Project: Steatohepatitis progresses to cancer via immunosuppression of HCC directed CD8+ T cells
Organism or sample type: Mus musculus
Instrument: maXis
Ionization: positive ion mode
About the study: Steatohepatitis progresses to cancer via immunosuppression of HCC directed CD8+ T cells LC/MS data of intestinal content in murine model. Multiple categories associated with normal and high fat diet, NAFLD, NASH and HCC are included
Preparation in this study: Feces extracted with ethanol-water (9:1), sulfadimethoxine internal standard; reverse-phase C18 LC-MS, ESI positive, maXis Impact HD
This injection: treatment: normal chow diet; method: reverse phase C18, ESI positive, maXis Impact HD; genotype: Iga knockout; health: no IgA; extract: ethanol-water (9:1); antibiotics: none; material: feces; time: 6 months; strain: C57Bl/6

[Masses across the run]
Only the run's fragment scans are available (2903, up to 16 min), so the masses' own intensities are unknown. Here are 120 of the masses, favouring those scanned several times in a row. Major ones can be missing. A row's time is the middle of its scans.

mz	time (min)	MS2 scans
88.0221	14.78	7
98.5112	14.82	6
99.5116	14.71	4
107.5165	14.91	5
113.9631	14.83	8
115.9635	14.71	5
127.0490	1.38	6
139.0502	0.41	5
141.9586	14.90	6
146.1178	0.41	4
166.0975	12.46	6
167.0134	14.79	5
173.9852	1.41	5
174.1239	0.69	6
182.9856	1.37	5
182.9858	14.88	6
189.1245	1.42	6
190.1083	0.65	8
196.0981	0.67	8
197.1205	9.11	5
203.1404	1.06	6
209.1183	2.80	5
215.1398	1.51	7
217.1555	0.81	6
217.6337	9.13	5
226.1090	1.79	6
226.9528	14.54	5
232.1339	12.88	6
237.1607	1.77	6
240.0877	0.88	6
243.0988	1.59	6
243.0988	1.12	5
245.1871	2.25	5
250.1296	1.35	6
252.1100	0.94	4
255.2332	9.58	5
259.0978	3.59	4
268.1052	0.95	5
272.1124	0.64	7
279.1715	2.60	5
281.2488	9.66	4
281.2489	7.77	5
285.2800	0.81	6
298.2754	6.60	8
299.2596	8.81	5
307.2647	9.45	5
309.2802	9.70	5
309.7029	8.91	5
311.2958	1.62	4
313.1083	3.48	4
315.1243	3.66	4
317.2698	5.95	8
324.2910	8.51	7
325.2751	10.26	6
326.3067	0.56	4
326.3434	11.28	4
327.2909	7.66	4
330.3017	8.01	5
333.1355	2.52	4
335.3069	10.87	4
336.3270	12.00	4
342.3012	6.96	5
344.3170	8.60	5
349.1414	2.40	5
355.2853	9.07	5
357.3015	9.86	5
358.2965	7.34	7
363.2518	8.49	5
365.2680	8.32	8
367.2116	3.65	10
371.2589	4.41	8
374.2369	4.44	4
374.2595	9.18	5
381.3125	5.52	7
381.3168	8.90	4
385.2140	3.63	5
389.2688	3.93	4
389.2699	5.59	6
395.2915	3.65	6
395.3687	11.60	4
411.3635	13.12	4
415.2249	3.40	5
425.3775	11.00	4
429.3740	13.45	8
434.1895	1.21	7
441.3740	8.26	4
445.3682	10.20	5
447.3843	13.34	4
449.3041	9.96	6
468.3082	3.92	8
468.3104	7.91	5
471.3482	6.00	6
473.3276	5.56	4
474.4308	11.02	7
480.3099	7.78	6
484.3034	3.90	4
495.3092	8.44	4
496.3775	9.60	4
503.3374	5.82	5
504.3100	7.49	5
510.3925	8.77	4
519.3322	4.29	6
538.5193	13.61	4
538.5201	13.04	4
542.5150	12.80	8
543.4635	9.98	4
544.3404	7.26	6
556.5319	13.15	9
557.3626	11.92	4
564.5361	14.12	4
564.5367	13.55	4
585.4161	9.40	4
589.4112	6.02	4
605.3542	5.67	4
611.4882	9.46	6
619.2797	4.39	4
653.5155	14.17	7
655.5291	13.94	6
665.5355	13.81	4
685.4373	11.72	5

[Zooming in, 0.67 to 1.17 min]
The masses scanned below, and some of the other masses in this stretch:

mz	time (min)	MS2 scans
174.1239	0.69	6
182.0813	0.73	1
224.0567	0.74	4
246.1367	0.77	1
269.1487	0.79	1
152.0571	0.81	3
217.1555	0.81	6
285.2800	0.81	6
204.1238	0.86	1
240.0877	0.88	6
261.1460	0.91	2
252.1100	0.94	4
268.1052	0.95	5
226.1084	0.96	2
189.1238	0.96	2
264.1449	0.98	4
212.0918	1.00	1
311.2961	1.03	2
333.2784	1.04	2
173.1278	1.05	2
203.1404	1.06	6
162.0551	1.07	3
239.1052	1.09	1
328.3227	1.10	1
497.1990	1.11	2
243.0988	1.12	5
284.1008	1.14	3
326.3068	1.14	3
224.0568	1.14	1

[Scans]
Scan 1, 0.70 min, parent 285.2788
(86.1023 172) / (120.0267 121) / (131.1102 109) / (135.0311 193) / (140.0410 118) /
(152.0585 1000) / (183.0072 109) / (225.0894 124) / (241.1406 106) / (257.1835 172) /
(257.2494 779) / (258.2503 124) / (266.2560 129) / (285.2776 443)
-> Tentative composition C18H37O2+. A better scan would help confirm this. Much of the strong signal is not assigned to this ion.

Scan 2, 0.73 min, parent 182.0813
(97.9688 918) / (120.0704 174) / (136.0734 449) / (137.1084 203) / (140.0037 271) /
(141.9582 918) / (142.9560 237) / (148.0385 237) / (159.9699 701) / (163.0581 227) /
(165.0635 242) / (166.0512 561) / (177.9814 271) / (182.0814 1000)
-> Tentative composition C9H12NO3+. Much of the strong signal is not assigned to this ion.

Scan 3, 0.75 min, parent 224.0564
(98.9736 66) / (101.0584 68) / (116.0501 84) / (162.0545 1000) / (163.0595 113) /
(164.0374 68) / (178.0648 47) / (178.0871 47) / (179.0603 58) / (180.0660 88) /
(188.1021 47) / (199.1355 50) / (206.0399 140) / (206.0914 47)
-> Tentative composition C10H10NO5+. (p = 0.81).
Chance of each structure for C10H9NO5 [M+H]+:
- 2,3-dihydro-3,5-dihydroxy-2-oxo-3-indoleacetic acid, O=C(O)CC1(O)C(=O)Nc2ccc(O)cc21, p=0.10
- 3,6,7-trihydroxy-4H-isoquinoline-3-carboxylic acid, O=C(O)C1(O)Cc2cc(O)c(O)cc2C=N1, p=0.07
- none of these, p=0.83
Peak formulas, by exact mass:
- m/z 116.0501 C8H6N+
- m/z 162.0545 C9H8NO2+ loss of CH2O3
- m/z 180.0660 C9H10NO3+ loss of CO2

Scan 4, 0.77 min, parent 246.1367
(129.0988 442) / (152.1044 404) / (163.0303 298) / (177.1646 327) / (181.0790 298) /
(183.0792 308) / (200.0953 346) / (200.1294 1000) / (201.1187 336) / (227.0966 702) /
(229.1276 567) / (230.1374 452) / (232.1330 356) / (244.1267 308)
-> Mass differences fit CH2O2 to 200.1294. No confident formula. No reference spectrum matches.

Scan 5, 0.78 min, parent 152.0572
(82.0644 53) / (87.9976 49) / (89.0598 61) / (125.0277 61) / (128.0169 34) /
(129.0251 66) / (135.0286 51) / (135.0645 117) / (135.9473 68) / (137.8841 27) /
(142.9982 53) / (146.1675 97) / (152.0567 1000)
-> Ion formula C5H6N5O+; adduct and structure open. A better scan would help confirm this.

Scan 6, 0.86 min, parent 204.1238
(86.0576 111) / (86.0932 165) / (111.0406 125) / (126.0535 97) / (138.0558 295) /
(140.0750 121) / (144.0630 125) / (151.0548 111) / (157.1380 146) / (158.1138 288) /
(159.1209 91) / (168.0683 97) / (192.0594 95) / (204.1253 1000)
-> No confident formula. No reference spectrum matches.

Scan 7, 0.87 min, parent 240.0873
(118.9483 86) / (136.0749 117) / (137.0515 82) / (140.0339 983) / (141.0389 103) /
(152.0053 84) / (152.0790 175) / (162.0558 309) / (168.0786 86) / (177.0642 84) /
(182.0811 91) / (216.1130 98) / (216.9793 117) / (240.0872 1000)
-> Tentative composition C11H14NO5+. (p = 0.59).
Peak formulas, by exact mass:
- m/z 136.0749 C8H10NO+
- m/z 140.0339 C6H6NO3+
- m/z 182.0811 C9H12NO3+ loss of C2H2O2
- m/z 240.0872 precursor

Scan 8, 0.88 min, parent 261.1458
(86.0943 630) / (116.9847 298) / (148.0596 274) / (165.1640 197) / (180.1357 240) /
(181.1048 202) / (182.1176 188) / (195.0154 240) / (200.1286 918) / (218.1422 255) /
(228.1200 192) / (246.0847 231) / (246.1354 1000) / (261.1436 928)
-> Ion formula C11H21N2O5+; adduct and structure open. A better scan would help confirm this.

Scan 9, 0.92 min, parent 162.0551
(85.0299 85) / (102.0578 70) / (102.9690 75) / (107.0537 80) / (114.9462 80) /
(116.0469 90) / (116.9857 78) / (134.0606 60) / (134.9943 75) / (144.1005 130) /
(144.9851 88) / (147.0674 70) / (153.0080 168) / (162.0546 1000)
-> Tentative composition C9H8NO2+. A better scan would help confirm this.

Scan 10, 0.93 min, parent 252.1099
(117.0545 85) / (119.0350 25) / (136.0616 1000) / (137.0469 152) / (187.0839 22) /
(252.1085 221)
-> Tentatively Deoxyadenosine, Nc1ncnc2c1ncn2C1CC(O)C(CO)O1 (C10H13N5O3, [M+H]+). (p = 0.59).
Chance of each structure for C10H13N5O3 [M+H]+:
- Deoxyadenosine, Nc1ncnc2c1ncn2C1CC(O)C(CO)O1, p=0.59
- 5'-deoxyadenosine, CC1OC(n2cnc3c(N)ncnc32)C(O)C1O, p=0.04
- cordycepin, Nc1ncnc2c1ncn2C1OC(CO)CC1O, p=0.04
- none of these, p=0.33
Peak formulas, by exact mass:
- m/z 117.0545 C5H9O3+
- m/z 136.0616 C5H6N5+
- m/z 137.0469 C7H7NO2+•
- m/z 252.1085 precursor

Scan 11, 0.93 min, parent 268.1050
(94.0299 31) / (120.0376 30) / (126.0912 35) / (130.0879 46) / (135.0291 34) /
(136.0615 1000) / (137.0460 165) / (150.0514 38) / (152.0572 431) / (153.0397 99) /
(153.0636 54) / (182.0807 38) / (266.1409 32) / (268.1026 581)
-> [M+H]+ of C10H13N5O4, probably Adenosine, Nc1ncnc2c1ncn2C1OC(CO)C(O)C1O. (p = 0.80).
Chance of each structure for C10H13N5O4 [M+H]+:
- Adenosine, Nc1ncnc2c1ncn2C1OC(CO)C(O)C1O, p=0.80
- none of these, p=0.20
Peak formulas, by exact mass:
- m/z 136.0615 C5H6N5+ protonated adenine
- m/z 137.0460 C5H5N4O+
- m/z 152.0572 C5H6N5O+
- m/z 153.0397 C5H5N4O2+
- m/z 268.1026 precursor

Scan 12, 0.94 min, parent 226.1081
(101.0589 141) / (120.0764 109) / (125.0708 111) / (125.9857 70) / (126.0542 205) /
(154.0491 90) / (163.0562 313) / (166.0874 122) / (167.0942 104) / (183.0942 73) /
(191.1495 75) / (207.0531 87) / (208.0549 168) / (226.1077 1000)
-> Tentative composition C11H16NO4+.

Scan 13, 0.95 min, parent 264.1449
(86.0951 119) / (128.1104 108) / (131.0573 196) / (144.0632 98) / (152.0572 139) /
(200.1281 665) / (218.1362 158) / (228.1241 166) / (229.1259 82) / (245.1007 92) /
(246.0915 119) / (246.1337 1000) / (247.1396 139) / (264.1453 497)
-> Tentative composition C11H22NO6+. A better scan would help confirm this. (p = 0.88).
Peak formulas, by exact mass:
- m/z 200.1281 C10H18NO3+ loss of CH2O2 + H2O
- m/z 246.1337 C11H20NO5+ loss of H2O
- m/z 264.1453 precursor

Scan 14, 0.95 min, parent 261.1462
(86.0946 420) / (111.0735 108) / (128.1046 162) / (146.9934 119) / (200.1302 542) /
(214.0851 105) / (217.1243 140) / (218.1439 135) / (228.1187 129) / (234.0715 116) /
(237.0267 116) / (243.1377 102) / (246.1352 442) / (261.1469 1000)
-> No confident formula. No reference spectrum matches.

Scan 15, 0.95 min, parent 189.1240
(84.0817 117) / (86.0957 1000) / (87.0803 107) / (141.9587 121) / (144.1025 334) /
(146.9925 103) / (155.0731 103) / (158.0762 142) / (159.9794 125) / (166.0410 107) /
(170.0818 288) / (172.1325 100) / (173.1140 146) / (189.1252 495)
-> Likely formula C8H16N2O3 ([M+H]+, ion C8H17N2O3+). (p = 0.82).
Peak formulas, by exact mass:
- m/z 86.0957 C5H12N+
- m/z 87.0803 C5H11O+
- m/z 144.1025 C7H14NO2+ loss of CH3NO
- m/z 189.1252 precursor

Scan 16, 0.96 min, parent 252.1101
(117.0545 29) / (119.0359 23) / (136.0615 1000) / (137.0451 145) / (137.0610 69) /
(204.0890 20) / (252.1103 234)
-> Tentatively Deoxyadenosine, Nc1ncnc2c1ncn2C1CC(O)C(CO)O1 (C10H13N5O3, [M+H]+). (p = 0.54).
Chance of each structure for C10H13N5O3 [M+H]+:
- Deoxyadenosine, Nc1ncnc2c1ncn2C1CC(O)C(CO)O1, p=0.54
- 5'-deoxyadenosine, CC1OC(n2cnc3c(N)ncnc32)C(O)C1O, p=0.05
- none of these, p=0.41
Peak formulas, by exact mass:
- m/z 136.0615 C5H6N5+
- m/z 137.0451 C5H5N4O+
- m/z 252.1103 precursor

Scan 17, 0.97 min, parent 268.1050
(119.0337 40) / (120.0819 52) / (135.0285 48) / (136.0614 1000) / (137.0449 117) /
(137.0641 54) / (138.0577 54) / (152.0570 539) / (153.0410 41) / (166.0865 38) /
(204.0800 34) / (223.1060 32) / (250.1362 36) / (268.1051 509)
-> Likely Adenosine, Nc1ncnc2c1ncn2C1OC(CO)C(O)C1O or a close isomer (C10H13N5O4, [M+H]+). (p = 0.78).
Chance of each structure for C10H13N5O4 [M+H]+:
- Adenosine, Nc1ncnc2c1ncn2C1OC(CO)C(O)C1O, p=0.39
- none of these, p=0.61
Peak formulas, by exact mass:
- m/z 136.0614 C5H6N5+
- m/z 137.0449 C5H5N4O+
- m/z 152.0570 C5H6N5O+
- m/z 153.0410 C5H5N4O2+
- m/z 268.1051 precursor

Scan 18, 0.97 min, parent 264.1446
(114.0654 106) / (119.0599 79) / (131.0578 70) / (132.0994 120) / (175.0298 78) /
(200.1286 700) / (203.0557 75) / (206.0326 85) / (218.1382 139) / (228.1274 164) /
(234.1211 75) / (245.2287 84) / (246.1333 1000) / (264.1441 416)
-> Tentative composition C11H22NO6+. A better scan would help confirm this. (p = 0.83).
Peak formulas, by exact mass:
- m/z 200.1286 C10H18NO3+ loss of CH2O2 + H2O
- m/z 218.1382 C10H20NO4+ loss of CH2O2
- m/z 246.1333 C11H20NO5+ loss of H2O
- m/z 264.1441 precursor

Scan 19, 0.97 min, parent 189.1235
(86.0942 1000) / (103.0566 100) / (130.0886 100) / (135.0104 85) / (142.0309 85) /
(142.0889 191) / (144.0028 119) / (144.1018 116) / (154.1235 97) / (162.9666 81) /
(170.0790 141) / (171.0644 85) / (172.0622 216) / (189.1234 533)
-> Ion formula C8H17N2O3+; adduct and structure open. A better scan would help confirm this. Much of the strong signal is not assigned to this ion.

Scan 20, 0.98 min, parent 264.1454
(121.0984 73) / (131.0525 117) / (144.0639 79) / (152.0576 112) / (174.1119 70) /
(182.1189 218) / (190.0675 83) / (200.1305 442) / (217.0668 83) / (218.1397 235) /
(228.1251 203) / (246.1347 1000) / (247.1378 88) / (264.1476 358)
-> Ion formula C11H22NO6+; adduct and structure open. A better scan would help confirm this.

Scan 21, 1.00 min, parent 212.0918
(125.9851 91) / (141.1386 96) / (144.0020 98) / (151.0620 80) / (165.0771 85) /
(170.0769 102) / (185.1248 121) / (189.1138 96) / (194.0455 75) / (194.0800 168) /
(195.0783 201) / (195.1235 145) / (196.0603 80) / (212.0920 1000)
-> Mass differences fit H2O to 194.0800. No confident formula. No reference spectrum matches.

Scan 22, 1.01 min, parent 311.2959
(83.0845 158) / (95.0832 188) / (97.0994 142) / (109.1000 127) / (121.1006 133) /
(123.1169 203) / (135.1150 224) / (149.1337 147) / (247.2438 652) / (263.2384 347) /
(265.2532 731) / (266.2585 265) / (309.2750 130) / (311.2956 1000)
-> Ion formula C20H39O2+; adduct and structure open. A better scan would help confirm this.

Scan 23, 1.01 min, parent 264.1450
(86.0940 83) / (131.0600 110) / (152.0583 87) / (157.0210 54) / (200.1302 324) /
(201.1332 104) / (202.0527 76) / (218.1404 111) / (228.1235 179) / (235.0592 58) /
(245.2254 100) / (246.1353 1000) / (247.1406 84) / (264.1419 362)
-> Ion formula C11H22NO6+; adduct and structure open. A better scan would help confirm this.

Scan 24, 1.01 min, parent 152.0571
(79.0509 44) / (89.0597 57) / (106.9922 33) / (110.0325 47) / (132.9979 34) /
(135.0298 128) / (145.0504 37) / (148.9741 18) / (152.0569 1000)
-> Ion formula C5H6N5O+; adduct and structure open.

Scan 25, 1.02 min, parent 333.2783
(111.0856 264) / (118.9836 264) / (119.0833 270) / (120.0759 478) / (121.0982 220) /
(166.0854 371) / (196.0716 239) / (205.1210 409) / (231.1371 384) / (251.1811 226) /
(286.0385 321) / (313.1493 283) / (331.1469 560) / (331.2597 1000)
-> No confident formula. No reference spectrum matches.

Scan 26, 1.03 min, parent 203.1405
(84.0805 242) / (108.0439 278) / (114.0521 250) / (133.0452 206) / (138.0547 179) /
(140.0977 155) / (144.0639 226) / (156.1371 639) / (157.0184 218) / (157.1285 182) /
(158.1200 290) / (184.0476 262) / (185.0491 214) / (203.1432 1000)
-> Fragments with one fitting formula: 84.0805 C5H10N+. Commonly read as 84.0805 (lysine or pipecolate immonium), though other structures fit. No confident formula. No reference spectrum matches.

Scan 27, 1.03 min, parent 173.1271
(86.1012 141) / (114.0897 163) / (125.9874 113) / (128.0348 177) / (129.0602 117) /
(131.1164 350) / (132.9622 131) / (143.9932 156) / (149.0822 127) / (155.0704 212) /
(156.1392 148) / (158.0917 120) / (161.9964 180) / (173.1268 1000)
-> Mass differences fit C2H2O to 131.1164. No confident formula. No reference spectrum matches.

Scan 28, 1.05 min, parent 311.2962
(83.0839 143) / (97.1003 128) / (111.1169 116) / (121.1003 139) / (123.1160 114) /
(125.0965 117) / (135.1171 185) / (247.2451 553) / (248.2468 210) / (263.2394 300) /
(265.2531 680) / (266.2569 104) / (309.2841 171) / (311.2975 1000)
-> Mass differences fit C2H6O to 265.2531. Fragments with one fitting formula: 125.0965 C8H13O+, 111.1169 C8H15+. No confident formula. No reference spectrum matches.

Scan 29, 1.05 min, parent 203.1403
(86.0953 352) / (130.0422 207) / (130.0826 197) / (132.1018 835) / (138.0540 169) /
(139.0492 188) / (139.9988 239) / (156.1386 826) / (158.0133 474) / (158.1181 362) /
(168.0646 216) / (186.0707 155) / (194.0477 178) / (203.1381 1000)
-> Ion formula C9H19N2O3+; adduct and structure open. A better scan would help confirm this.

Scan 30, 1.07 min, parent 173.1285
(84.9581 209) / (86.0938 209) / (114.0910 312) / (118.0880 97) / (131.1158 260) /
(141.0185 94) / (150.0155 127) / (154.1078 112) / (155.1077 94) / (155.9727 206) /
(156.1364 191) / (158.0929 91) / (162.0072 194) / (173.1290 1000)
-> Ion formula C8H17N2O2+; adduct and structure open. Possibly formed in the source.

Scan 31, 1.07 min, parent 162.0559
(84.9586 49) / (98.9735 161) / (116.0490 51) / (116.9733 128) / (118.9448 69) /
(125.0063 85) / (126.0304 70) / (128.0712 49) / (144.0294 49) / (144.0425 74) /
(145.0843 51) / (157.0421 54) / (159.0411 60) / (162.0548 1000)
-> Tentative composition C9H8NO2+.

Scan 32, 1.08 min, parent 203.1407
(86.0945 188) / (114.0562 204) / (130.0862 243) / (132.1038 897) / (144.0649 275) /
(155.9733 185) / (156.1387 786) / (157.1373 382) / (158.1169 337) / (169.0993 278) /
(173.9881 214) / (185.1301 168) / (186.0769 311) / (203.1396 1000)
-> Ion formula C9H19N2O3+; adduct and structure open. A better scan would help confirm this.

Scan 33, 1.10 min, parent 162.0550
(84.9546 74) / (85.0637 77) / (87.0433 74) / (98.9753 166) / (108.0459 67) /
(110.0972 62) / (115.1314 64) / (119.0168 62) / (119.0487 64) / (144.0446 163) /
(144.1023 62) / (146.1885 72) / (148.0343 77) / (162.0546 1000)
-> Tentative composition C9H8NO2+. A better scan would help confirm this.

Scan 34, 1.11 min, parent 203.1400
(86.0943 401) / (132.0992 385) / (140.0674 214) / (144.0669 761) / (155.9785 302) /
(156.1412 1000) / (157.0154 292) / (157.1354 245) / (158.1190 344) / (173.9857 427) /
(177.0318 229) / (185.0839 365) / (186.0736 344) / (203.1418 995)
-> No confident formula. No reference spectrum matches.

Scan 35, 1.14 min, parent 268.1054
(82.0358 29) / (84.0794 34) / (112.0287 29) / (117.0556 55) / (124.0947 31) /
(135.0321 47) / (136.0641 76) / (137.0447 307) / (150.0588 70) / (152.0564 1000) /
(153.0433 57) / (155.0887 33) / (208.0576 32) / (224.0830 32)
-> Likely formula C10H13N5O4 ([M+H]+, ion C10H14N5O4+). A better scan would help confirm this. (p = 0.70).
Chance of each structure for C10H13N5O4 [M+H]+:
- 2'-Deoxyguanosine, N=c1nc(O)c2ncn(C3CC(O)C(CO)O3)c2[nH]1, p=0.23
- Nc1nc(=O)c2ncn(C3OC(CO)CC3O)c2[nH]1, p=0.16
- Oxetanocin G, N=c1nc(O)c2ncn(C3OC(CO)C3CO)c2[nH]1, p=0.09
- none of these, p=0.52
Peak formulas, by exact mass:
- m/z 137.0447 C5H5N4O+
- m/z 152.0564 C5H6N5O+

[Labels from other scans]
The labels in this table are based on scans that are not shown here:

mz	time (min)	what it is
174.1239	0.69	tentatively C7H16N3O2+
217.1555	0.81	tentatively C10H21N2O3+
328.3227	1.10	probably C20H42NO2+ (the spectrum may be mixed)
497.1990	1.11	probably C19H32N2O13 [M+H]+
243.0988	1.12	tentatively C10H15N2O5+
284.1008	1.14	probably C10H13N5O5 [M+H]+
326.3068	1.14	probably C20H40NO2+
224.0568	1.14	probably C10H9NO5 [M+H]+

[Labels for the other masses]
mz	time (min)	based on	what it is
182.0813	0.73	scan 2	tentatively C9H12NO3+ (the spectrum may be mixed)
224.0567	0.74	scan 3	tentatively C10H10NO5+
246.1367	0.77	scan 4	unknown
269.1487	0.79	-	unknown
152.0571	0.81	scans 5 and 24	probably C5H6N5O+
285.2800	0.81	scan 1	tentatively C18H37O2+ (the spectrum may be mixed)
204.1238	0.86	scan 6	unknown
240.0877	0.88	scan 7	tentatively C11H14NO5+
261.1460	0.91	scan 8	probably C11H21N2O5+
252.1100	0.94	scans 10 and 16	tentatively Deoxyadenosine, C10H13N5O3 [M+H]+
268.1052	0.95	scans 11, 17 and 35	likely Adenosine, C10H13N5O4 [M+H]+
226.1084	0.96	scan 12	tentatively C11H16NO4+
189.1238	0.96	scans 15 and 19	probably C8H16N2O3 [M+H]+
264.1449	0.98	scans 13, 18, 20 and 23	tentatively C11H22NO6+
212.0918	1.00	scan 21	unknown
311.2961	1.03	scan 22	probably C20H39O2+
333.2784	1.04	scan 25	unknown
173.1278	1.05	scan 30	probably C8H17N2O2+
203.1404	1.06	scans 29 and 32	probably C9H19N2O3+
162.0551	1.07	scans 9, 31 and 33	tentatively C9H8NO2+
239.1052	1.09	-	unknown